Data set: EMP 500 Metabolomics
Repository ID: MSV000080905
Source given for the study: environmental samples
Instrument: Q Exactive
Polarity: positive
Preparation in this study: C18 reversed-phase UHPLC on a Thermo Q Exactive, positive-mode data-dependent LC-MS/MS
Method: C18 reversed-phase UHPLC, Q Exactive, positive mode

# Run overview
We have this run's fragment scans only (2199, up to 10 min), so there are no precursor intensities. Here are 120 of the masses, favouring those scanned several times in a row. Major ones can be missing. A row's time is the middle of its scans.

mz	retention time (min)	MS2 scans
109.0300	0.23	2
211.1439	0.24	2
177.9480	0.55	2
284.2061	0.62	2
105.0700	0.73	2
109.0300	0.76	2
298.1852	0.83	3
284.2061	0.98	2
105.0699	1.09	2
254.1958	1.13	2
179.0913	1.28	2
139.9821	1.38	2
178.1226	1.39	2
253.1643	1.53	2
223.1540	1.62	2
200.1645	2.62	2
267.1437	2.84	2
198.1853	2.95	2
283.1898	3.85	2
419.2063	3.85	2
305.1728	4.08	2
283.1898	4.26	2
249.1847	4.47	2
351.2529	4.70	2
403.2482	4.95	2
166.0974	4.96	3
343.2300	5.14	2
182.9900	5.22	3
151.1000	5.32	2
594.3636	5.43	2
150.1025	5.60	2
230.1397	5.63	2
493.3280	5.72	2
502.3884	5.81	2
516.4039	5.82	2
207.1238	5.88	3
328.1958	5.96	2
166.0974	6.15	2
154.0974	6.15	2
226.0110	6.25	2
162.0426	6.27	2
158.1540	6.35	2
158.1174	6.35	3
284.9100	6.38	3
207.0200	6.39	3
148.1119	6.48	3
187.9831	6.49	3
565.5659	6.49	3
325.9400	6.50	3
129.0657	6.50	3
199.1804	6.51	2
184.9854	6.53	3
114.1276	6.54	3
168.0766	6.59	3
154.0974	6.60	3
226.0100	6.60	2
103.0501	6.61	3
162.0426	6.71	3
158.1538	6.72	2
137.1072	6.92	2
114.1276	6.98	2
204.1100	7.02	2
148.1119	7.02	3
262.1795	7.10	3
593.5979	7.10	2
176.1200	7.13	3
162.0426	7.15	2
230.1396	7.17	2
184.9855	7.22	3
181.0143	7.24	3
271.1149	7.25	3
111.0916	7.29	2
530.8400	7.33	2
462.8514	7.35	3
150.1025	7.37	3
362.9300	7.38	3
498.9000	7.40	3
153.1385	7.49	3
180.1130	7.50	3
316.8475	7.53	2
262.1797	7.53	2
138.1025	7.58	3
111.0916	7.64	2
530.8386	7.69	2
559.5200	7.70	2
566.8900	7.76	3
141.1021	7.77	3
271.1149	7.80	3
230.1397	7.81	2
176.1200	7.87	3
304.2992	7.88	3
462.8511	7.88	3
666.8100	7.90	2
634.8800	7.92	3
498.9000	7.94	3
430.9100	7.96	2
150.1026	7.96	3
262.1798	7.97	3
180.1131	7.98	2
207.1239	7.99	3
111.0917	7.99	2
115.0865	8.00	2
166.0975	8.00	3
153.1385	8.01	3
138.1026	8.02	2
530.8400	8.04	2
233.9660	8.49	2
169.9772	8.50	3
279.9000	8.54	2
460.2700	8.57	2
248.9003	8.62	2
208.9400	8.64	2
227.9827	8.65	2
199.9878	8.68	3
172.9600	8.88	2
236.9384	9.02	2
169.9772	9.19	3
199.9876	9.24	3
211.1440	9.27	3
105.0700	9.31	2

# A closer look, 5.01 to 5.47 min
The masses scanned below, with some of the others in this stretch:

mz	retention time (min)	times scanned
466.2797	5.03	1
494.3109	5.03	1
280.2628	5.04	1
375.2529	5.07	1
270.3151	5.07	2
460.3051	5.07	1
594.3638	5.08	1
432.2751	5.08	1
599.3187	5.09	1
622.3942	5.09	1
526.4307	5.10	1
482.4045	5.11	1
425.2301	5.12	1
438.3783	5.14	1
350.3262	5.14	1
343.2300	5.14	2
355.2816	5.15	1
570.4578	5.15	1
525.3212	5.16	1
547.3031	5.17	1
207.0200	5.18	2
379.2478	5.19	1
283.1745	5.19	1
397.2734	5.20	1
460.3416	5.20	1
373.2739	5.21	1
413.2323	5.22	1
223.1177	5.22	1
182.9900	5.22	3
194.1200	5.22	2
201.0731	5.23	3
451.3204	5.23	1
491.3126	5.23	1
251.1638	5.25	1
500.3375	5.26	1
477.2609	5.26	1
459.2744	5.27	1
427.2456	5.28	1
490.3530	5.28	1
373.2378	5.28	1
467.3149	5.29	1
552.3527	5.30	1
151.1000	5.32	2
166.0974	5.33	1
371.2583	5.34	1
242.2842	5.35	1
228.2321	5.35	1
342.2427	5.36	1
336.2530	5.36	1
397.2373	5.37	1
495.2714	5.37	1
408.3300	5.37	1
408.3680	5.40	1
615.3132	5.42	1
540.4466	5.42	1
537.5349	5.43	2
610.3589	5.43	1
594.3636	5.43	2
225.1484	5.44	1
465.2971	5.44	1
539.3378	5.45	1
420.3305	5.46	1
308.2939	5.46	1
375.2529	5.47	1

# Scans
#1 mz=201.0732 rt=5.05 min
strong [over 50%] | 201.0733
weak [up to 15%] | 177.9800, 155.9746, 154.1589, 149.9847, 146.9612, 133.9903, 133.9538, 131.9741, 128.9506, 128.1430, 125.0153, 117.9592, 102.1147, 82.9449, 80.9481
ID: Reads as inorganic or metal-containing ion. Confidence 0.80.

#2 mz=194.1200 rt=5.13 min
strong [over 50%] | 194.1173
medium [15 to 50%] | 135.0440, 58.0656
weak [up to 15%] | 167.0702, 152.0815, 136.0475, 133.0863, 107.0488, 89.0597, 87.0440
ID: Likely formula C11H15NO2 ([M+H]+, ion C11H16NO2+). Confidence 0.83.
Candidates for C11H15NO2 [M+H]+, with the chance of each:
- Butyl 4-aminobenzoate, CCCCOC(=O)c1ccc(N)cc1, p=20%
- pentyl pyridine-4-carboxylate, CCCCCOC(=O)c1ccncc1, p=4%
- not listed, p=76%
Annotated peaks:
- 58.0656: C3H8N+ loss of C8H8O2
- 107.0488: C7H7O+ loss of C4H9NO
- 135.0440: C8H7O2+ loss of C3H9N
- 194.1173: C11H16NO2+ precursor

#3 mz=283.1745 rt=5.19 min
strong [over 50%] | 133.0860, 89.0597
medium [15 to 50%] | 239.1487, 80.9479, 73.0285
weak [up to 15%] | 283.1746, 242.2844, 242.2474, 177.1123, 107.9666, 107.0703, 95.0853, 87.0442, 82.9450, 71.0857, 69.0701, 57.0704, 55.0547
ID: Likely Hexaethylene glycol, OCCOCCOCCOCCOCCOCCO (C12H26O7, [M+H]+). Confidence 0.87. Likely class: Organooxygen compounds.
Candidates for C12H26O7 [M+H]+, with the chance of each:
- Hexaethylene glycol, OCCOCCOCCOCCOCCOCCO, p=87%
- not listed, p=13%
Annotated peaks:
- 57.0704: C4H9+
- 69.0701: C5H9+
- 71.0857: C5H11+
- 73.0285: C3H5O2+
- 87.0442: C4H7O2+
- 89.0597: C4H9O2+ (*CCOCCO)
- 133.0860: C6H13O3+ (*CCOCCOCCO)
- 177.1123: C8H17O4+ (*CCOCCOCCOCCO)
- 239.1487: C10H23O6+ loss of C2H4O
- 283.1746: C12H27O7+ precursor

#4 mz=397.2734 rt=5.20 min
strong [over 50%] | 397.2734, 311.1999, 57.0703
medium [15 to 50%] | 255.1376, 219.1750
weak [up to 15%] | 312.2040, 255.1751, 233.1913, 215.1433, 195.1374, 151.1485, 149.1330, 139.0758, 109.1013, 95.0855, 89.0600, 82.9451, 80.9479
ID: Composition C26H37O3+; not identified further. Confidence 0.96.
Annotated peaks:
- 57.0703: C4H9+
- 109.1013: C8H13+
- 195.1374: C12H19O2+
- 215.1433: C15H19O+ loss of C11H18O2
- 219.1750: C15H23O+ loss of C11H14O2
- 255.1376: C17H19O2+ loss of C9H18O
- 311.1999: C21H27O2+ loss of C5H10O
- 397.2734: C26H37O3+ precursor

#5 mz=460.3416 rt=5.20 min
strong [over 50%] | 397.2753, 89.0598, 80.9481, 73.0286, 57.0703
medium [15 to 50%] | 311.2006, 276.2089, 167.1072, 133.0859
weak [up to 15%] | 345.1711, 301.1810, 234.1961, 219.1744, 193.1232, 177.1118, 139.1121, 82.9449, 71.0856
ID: Likely formula C28H42O4 ([M+NH4]+, ion C28H46NO4+). A better scan would help confirm this. Confidence 0.83.
Annotated peaks:
- 57.0703: C4H9+
- 71.0856: C5H11+
- 73.0286: C3H5O2+
- 139.1121: C9H15O+
- 167.1072: C10H15O2+
- 193.1232: C12H17O2+
- 219.1744: C15H23O+
- 276.2089: C18H28O2+•
- 301.1810: C19H25O3+ loss of C9H21NO
- 397.2753: C26H37O3+

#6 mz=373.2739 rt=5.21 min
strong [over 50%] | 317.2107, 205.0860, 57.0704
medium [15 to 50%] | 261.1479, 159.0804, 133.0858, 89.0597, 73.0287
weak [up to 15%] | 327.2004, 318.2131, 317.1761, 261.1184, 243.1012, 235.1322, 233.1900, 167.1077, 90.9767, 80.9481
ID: Likely formula C24H36O3 ([M+H]+, ion C24H37O3+). Confidence 0.78.
Annotated peaks:
- 57.0704: C4H9+
- 73.0287: C3H5O2+
- 159.0804: C11H11O+
- 205.0860: C12H13O3+ loss of C12H24
- 233.1900: C16H25O+ loss of C8H12O2
- 235.1322: C14H19O3+ loss of C10H18
- 261.1479: C16H21O3+ loss of C8H16
- 317.2107: C20H29O3+ loss of C4H8

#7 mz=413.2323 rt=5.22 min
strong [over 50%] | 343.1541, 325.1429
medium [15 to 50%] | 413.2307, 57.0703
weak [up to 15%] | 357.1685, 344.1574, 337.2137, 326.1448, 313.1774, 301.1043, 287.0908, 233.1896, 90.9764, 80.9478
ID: Likely formula C25H32O5 ([M+H]+, ion C25H33O5+). Confidence 0.76.
Annotated peaks:
- 57.0703: C4H9+
- 233.1896: C16H25O+ loss of C9H8O4
- 287.0908: C16H15O5+ loss of C9H18
- 325.1429: C20H21O4+ loss of C5H12O
- 343.1541: C20H23O5+ loss of C5H10
- 357.1685: C21H25O5+ loss of C4H8
- 413.2307: C25H33O5+ precursor

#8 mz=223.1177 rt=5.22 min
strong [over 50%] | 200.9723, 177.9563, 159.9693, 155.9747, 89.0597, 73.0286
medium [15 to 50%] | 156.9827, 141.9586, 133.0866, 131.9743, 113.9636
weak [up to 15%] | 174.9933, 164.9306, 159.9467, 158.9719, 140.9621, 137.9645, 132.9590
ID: [M+H]+ of C9H18O6; best candidate, uncertain: 2-[2-[2-(2-hydroxyethoxy)ethoxy]ethoxy]ethyl formate, O=COCCOCCOCCOCCO. Much of the strong signal is not assigned to this ion.

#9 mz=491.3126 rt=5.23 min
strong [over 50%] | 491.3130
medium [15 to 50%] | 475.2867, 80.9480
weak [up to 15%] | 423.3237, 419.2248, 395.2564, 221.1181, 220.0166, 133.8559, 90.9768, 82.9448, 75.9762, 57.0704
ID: Tentative composition C30H44NaO4+. This ion alone may not settle the call.

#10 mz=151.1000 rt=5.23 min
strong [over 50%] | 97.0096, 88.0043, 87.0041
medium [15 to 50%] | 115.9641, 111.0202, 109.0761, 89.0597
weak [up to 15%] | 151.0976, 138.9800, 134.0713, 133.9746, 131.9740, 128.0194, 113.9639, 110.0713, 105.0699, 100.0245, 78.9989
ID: Fragments with one fitting formula: 105.0699 C8H9+. No confident formula. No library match.

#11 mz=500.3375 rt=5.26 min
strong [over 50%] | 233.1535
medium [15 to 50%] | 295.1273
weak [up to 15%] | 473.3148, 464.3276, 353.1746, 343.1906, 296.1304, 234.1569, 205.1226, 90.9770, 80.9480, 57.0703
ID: Tentative composition C30H46NO5+. Confidence 0.55.
Annotated peaks:
- 57.0703: C4H9+
- 233.1535: C15H21O2+

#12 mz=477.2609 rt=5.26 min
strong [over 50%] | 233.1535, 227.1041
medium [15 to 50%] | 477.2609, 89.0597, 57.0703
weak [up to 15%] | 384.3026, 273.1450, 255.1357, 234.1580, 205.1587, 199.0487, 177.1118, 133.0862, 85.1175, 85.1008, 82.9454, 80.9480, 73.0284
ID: Fragments with one fitting formula: 133.0862 C6H13O3+, 89.0597 C4H9O2+, 57.0703 C4H9+. Candidate ion formulas, none certain: C28H38NaO5+ 0.11. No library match.

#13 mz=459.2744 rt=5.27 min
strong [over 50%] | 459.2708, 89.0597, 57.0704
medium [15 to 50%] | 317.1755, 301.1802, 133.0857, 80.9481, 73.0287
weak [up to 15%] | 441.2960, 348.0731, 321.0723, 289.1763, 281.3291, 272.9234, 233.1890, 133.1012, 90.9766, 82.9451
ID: Tentative composition C27H39O6+. A better scan would help confirm this. Confidence 0.63.
Annotated peaks:
- 57.0704: C4H9+
- 73.0287: C3H5O2+
- 133.1012: C10H13+
- 233.1890: C16H25O+
- 301.1802: C19H25O3+ loss of C8H14O3
- 317.1755: C19H25O4+ loss of C8H14O2
- 459.2708: C27H39O6+ precursor

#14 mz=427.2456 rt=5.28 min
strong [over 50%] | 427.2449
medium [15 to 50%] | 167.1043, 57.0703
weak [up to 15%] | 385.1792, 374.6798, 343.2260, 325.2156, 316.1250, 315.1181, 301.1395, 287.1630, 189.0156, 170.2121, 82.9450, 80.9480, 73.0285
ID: Tentative composition C24H36NaO5+. Confidence 0.65.
Candidates for C24H36O5 [M+Na]+, with the chance of each:
- 2-O-octanoyl 1-O-octyl benzene-1,2-dicarboxylate, CCCCCCCCOC(=O)c1ccccc1C(=O)OC(=O)CCCCCCC, p=14%
- CCCCC(CC)COC(=O)c1ccccc1C(=O)OC(=O)C(CC)CCCC (in silico), p=9%
- not listed, p=77%
Annotated peaks:
- 57.0703: C4H9+
- 73.0285: C3H5O2+
- 167.1043: C8H16NaO2+
- 189.0156: C8H6NaO4+
- 301.1395: C16H22NaO4+ loss of C8H14O
- 427.2449: C24H36NaO5+ precursor

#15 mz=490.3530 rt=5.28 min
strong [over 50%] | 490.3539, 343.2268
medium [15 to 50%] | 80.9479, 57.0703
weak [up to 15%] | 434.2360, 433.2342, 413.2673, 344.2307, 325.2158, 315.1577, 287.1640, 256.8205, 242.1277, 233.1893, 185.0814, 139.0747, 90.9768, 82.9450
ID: Tentative composition C29H48NO5+. Confidence 0.50.
Annotated peaks:
- 57.0703: C4H9+
- 139.0747: C8H11O2+
- 185.0814: C9H13O4+
- 233.1893: C16H25O+
- 287.1640: C18H23O3+
- 343.2268: C22H31O3+ loss of C7H17NO2
- 413.2673: C26H37O4+
- 490.3539: C29H48NO5+ precursor

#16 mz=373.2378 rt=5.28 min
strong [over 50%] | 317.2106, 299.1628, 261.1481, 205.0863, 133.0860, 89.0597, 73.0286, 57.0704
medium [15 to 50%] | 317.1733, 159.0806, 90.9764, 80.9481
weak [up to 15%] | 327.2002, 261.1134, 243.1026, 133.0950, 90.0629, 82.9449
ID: Likely formula C23H32O4 ([M+H]+, ion C23H33O4+). Confidence 0.84.
Annotated peaks:
- 57.0704: C4H9+
- 73.0286: C3H5O2+
- 159.0806: C11H11O+
- 205.0863: C12H13O3+ loss of C11H20O
- 243.1026: C15H15O3+ loss of C8H18O
- 261.1134: C15H17O4+ loss of C8H16
- 261.1481: C16H21O3+ loss of C7H12O
- 299.1628: C19H23O3+ loss of C4H10O
- 317.1733: C19H25O4+ loss of C4H8
- 317.2106: C20H29O3+ loss of C3H4O

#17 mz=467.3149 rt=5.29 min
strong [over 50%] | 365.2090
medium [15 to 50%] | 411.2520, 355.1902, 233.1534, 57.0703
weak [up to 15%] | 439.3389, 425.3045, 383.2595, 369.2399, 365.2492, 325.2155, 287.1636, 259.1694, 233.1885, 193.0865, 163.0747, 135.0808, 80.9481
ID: Composition C30H43O4+; not identified further. A better scan would help confirm this. Confidence 0.92.
Annotated peaks:
- 57.0703: C4H9+
- 233.1534: C15H21O2+
- 259.1694: C17H23O2+
- 287.1636: C18H23O3+ loss of C12H20O
- 325.2155: C22H29O2+ loss of C8H14O2
- 355.1902: C22H27O4+ loss of C8H16
- 365.2090: C24H29O3+ loss of C6H14O
- 365.2492: C25H33O2+ loss of C5H10O2
- 383.2595: C25H35O3+ loss of C5H8O
- 411.2520: C26H35O4+ loss of C4H8
- 425.3045: C28H41O3+ loss of C2H2O

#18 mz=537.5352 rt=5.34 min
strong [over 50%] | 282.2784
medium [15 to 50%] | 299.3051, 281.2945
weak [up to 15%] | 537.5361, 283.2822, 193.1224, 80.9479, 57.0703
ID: [M+H]+ of C34H68N2O2; a weak lead is N-[2-(hexadecanoylamino)ethyl]hexadecanamide, CCCCCCCCCCCCCCCC(=O)NCCNC(=O)CCCCCCCCCCCCCCC or something close to it. Confidence 0.68. Likely class: Fatty Acyls.
Annotated peaks:
- 281.2945: C18H37N2+
- 282.2784: C18H36NO+
- 299.3051: C18H39N2O+
- 537.5361: C34H69N2O2+ precursor

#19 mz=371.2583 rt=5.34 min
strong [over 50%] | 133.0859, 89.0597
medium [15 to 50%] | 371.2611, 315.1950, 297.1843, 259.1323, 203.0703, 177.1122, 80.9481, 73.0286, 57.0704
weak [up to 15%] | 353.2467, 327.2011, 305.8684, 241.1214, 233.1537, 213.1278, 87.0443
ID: Tentative composition C24H35O3+. A better scan would help confirm this. Confidence 0.77.
Annotated peaks:
- 57.0704: C4H9+
- 73.0286: C3H5O2+
- 87.0443: C4H7O2+
- 203.0703: C12H11O3+ loss of C12H24
- 213.1278: C15H17O+ loss of C9H18O2
- 233.1537: C15H21O2+ loss of C9H14O
- 241.1214: C16H17O2+ loss of C8H18O
- 259.1323: C16H19O3+ loss of C8H16
- 297.1843: C20H25O2+ loss of C4H10O
- 315.1950: C20H27O3+ loss of C4H8
- 353.2467: C24H33O2+ loss of H2O
- 371.2611: C24H35O3+ precursor

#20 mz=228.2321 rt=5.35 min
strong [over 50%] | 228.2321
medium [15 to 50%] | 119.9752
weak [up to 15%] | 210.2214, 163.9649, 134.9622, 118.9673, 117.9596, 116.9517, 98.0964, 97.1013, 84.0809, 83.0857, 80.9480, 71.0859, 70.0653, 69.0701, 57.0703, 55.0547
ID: Likely formula C14H29NO ([M+H]+, ion C14H30NO+). Confidence 0.89.
Annotated peaks:
- 55.0547: C4H7+ loss of C10H23NO
- 57.0703: C4H9+ loss of C10H21NO
- 69.0701: C5H9+ loss of C9H21NO
- 70.0653: C4H8N+ loss of C10H22O
- 71.0859: C5H11+ loss of C9H19NO
- 83.0857: C6H11+ loss of C8H19NO
- 84.0809: C5H10N+ loss of C9H20O
- 97.1013: C7H13+ loss of C7H17NO
- 98.0964: C6H12N+ loss of C8H18O
- 210.2214: C14H28N+ loss of H2O
- 228.2321: C14H30NO+ precursor

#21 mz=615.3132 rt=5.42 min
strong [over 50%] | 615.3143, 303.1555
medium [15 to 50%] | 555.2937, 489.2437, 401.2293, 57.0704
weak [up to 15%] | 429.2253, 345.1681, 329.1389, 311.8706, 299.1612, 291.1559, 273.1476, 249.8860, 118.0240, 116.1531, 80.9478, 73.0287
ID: Tentative composition C32H48NaO10+. Confidence 0.69.
Annotated peaks:
- 57.0704: C4H9+
- 73.0287: C3H5O2+
- 291.1559: C15H24NaO4+
- 299.1612: C17H24NaO3+
- 303.1555: C16H24NaO4+
- 329.1389: C19H21O5+
- 401.2293: C22H34NaO5+
- 489.2437: C25H38NaO8+ loss of C7H10O2
- 555.2937: C30H44NaO8+ loss of C2H4O2
- 615.3143: C32H48NaO10+ precursor

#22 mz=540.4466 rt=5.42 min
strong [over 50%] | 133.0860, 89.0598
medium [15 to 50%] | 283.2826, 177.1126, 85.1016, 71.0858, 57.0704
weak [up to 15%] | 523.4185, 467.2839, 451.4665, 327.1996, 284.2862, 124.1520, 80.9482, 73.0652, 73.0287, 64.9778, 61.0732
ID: [M+NH4]+ of C28H58O8; a weak lead is CCCCCCCCCCCCCCOCCOCCOCCOCCOCCOCCOCCO or something close to it. Confidence 0.61. Likely class: Organooxygen compounds.
Annotated peaks:
- 57.0704: C4H9+
- 71.0858: C5H11+
- 85.1016: C6H13+
- 327.1996: C14H31O8+
- 523.4185: C28H59O8+ loss of NH3

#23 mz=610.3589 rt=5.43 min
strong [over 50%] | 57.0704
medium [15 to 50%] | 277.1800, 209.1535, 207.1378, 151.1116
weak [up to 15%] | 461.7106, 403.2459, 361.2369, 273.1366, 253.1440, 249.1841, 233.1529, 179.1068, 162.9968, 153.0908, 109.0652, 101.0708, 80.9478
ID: Likely formula C32H48O10 ([M+NH4]+, ion C32H52NO10+). Confidence 0.82.
Annotated peaks:
- 57.0704: C4H9+
- 109.0652: C7H9O+
- 151.1116: C10H15O+
- 153.0908: C9H13O2+
- 179.1068: C11H15O2+
- 207.1378: C13H19O2+
- 209.1535: C13H21O2+
- 233.1529: C15H21O2+
- 249.1841: C16H25O2+
- 253.1440: C14H21O4+
- 277.1800: C17H25O3+
- 361.2369: C22H33O4+
- 403.2459: C24H35O5+

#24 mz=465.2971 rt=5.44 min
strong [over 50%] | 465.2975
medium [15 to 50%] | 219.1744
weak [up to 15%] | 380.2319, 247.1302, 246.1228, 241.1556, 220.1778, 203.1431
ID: Tentative composition C28H42NaO4+. Confidence 0.62.
Annotated peaks:
- 203.1431: C14H19O+
- 219.1744: C15H23O+
- 247.1302: C13H20NaO3+
- 465.2975: C28H42NaO4+ precursor

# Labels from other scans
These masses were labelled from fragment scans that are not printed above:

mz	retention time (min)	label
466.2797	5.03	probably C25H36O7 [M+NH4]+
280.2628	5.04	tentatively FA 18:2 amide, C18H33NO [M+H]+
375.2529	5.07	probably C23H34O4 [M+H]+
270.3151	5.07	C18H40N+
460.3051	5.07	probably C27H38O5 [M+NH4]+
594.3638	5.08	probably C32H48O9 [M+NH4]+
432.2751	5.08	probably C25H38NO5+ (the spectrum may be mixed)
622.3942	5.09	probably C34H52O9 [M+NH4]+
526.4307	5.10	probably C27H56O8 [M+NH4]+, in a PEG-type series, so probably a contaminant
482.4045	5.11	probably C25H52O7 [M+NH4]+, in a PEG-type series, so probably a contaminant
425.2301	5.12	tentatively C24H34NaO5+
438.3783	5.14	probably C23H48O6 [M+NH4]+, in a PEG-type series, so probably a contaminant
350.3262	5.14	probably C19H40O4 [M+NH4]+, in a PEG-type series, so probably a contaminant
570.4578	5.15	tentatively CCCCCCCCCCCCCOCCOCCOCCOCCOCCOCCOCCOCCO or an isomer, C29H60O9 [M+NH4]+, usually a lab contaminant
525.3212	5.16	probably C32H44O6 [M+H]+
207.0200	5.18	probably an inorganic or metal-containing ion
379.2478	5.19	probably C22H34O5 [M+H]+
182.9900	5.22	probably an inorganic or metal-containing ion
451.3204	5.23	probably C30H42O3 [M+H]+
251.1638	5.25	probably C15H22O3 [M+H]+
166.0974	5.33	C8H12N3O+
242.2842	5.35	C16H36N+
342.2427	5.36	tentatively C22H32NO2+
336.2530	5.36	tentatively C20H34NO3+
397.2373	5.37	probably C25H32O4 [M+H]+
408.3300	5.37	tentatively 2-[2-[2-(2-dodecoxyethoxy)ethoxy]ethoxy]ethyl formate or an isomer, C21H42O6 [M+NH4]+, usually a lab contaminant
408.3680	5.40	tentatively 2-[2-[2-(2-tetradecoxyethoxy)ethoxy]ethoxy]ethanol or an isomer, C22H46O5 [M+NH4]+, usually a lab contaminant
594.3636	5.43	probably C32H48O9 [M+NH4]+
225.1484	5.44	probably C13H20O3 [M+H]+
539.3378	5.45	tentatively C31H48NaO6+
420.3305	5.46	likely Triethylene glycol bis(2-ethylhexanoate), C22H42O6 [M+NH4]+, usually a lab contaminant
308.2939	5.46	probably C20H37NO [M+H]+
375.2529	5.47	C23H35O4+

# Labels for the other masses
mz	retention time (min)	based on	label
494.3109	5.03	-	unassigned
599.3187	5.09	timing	probably [M+Na]+ of the molecule that gives 594.3638 (C32H48O9)
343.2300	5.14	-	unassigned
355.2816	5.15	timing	probably [M+Na]+ of the molecule that gives 350.3262 (C19H40O4), in a PEG-type series, so probably a contaminant
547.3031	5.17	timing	probably [M+Na]+ of the molecule that gives 525.3212 (C32H44O6)
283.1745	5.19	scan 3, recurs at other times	likely Hexaethylene glycol, C12H26O7 [M+H]+, usually a lab contaminant (perhaps background, or a peak's tail)
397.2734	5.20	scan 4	C26H37O3+
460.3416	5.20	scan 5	probably C28H42O4 [M+NH4]+
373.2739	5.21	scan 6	probably C24H36O3 [M+H]+
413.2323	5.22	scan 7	probably C25H32O5 [M+H]+
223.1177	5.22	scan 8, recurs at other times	tentatively 2-[2-[2-(2-hydroxyethoxy)ethoxy]ethoxy]ethyl formate, C9H18O6 [M+H]+ (the spectrum may be mixed), usually a lab contaminant (perhaps background, or a peak's tail)
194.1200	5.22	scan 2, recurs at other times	probably C11H15NO2 [M+H]+ (perhaps background, or a peak's tail)
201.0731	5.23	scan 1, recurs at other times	probably an inorganic or metal-containing ion (perhaps background, or a peak's tail)
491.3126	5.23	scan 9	tentatively C30H44NaO4+
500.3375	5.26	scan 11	tentatively C30H46NO5+
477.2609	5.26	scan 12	unassigned
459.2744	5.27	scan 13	tentatively C27H39O6+
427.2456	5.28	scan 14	tentatively C24H36NaO5+
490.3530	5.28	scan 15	tentatively C29H48NO5+
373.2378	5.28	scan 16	probably C23H32O4 [M+H]+
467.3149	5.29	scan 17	probably C30H43O4+
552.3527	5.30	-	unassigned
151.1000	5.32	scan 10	unassigned
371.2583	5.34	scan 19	tentatively C24H35O3+
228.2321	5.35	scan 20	probably C14H29NO [M+H]+
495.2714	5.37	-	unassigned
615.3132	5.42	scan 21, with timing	probably [M+Na]+ of the molecule that gives 610.3589 (C32H48O10)
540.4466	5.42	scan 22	tentatively CCCCCCCCCCCCCCOCCOCCOCCOCCOCCOCCOCCO or an isomer, C28H58O8 [M+NH4]+, usually a lab contaminant
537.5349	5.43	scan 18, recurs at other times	tentatively N-[2-(hexadecanoylamino)ethyl]hexadecanamide or an isomer, C34H68N2O2 [M+H]+, usually a lab contaminant (perhaps background, or a peak's tail)
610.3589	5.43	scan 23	probably C32H48O10 [M+NH4]+
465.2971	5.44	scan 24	tentatively C28H42NaO4+

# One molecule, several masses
- At 5.08 min, 2 masses probably come from one molecule, C32H48O9: 594.3638 [M+NH4]+ and 599.3187 [M+Na]+.
- At 5.14 min, 2 masses probably come from one molecule, C19H40O4, in a PEG-type series, so probably a contaminant: 350.3262 [M+NH4]+ and 355.2816 [M+Na]+.
- At 5.16 min, 2 masses probably come from one molecule, C32H44O6: 525.3212 [M+H]+ and 547.3031 [M+Na]+.
- At 5.43 min, 2 masses probably come from one molecule, C32H48O10: 610.3589 [M+NH4]+ and 615.3132 [M+Na]+.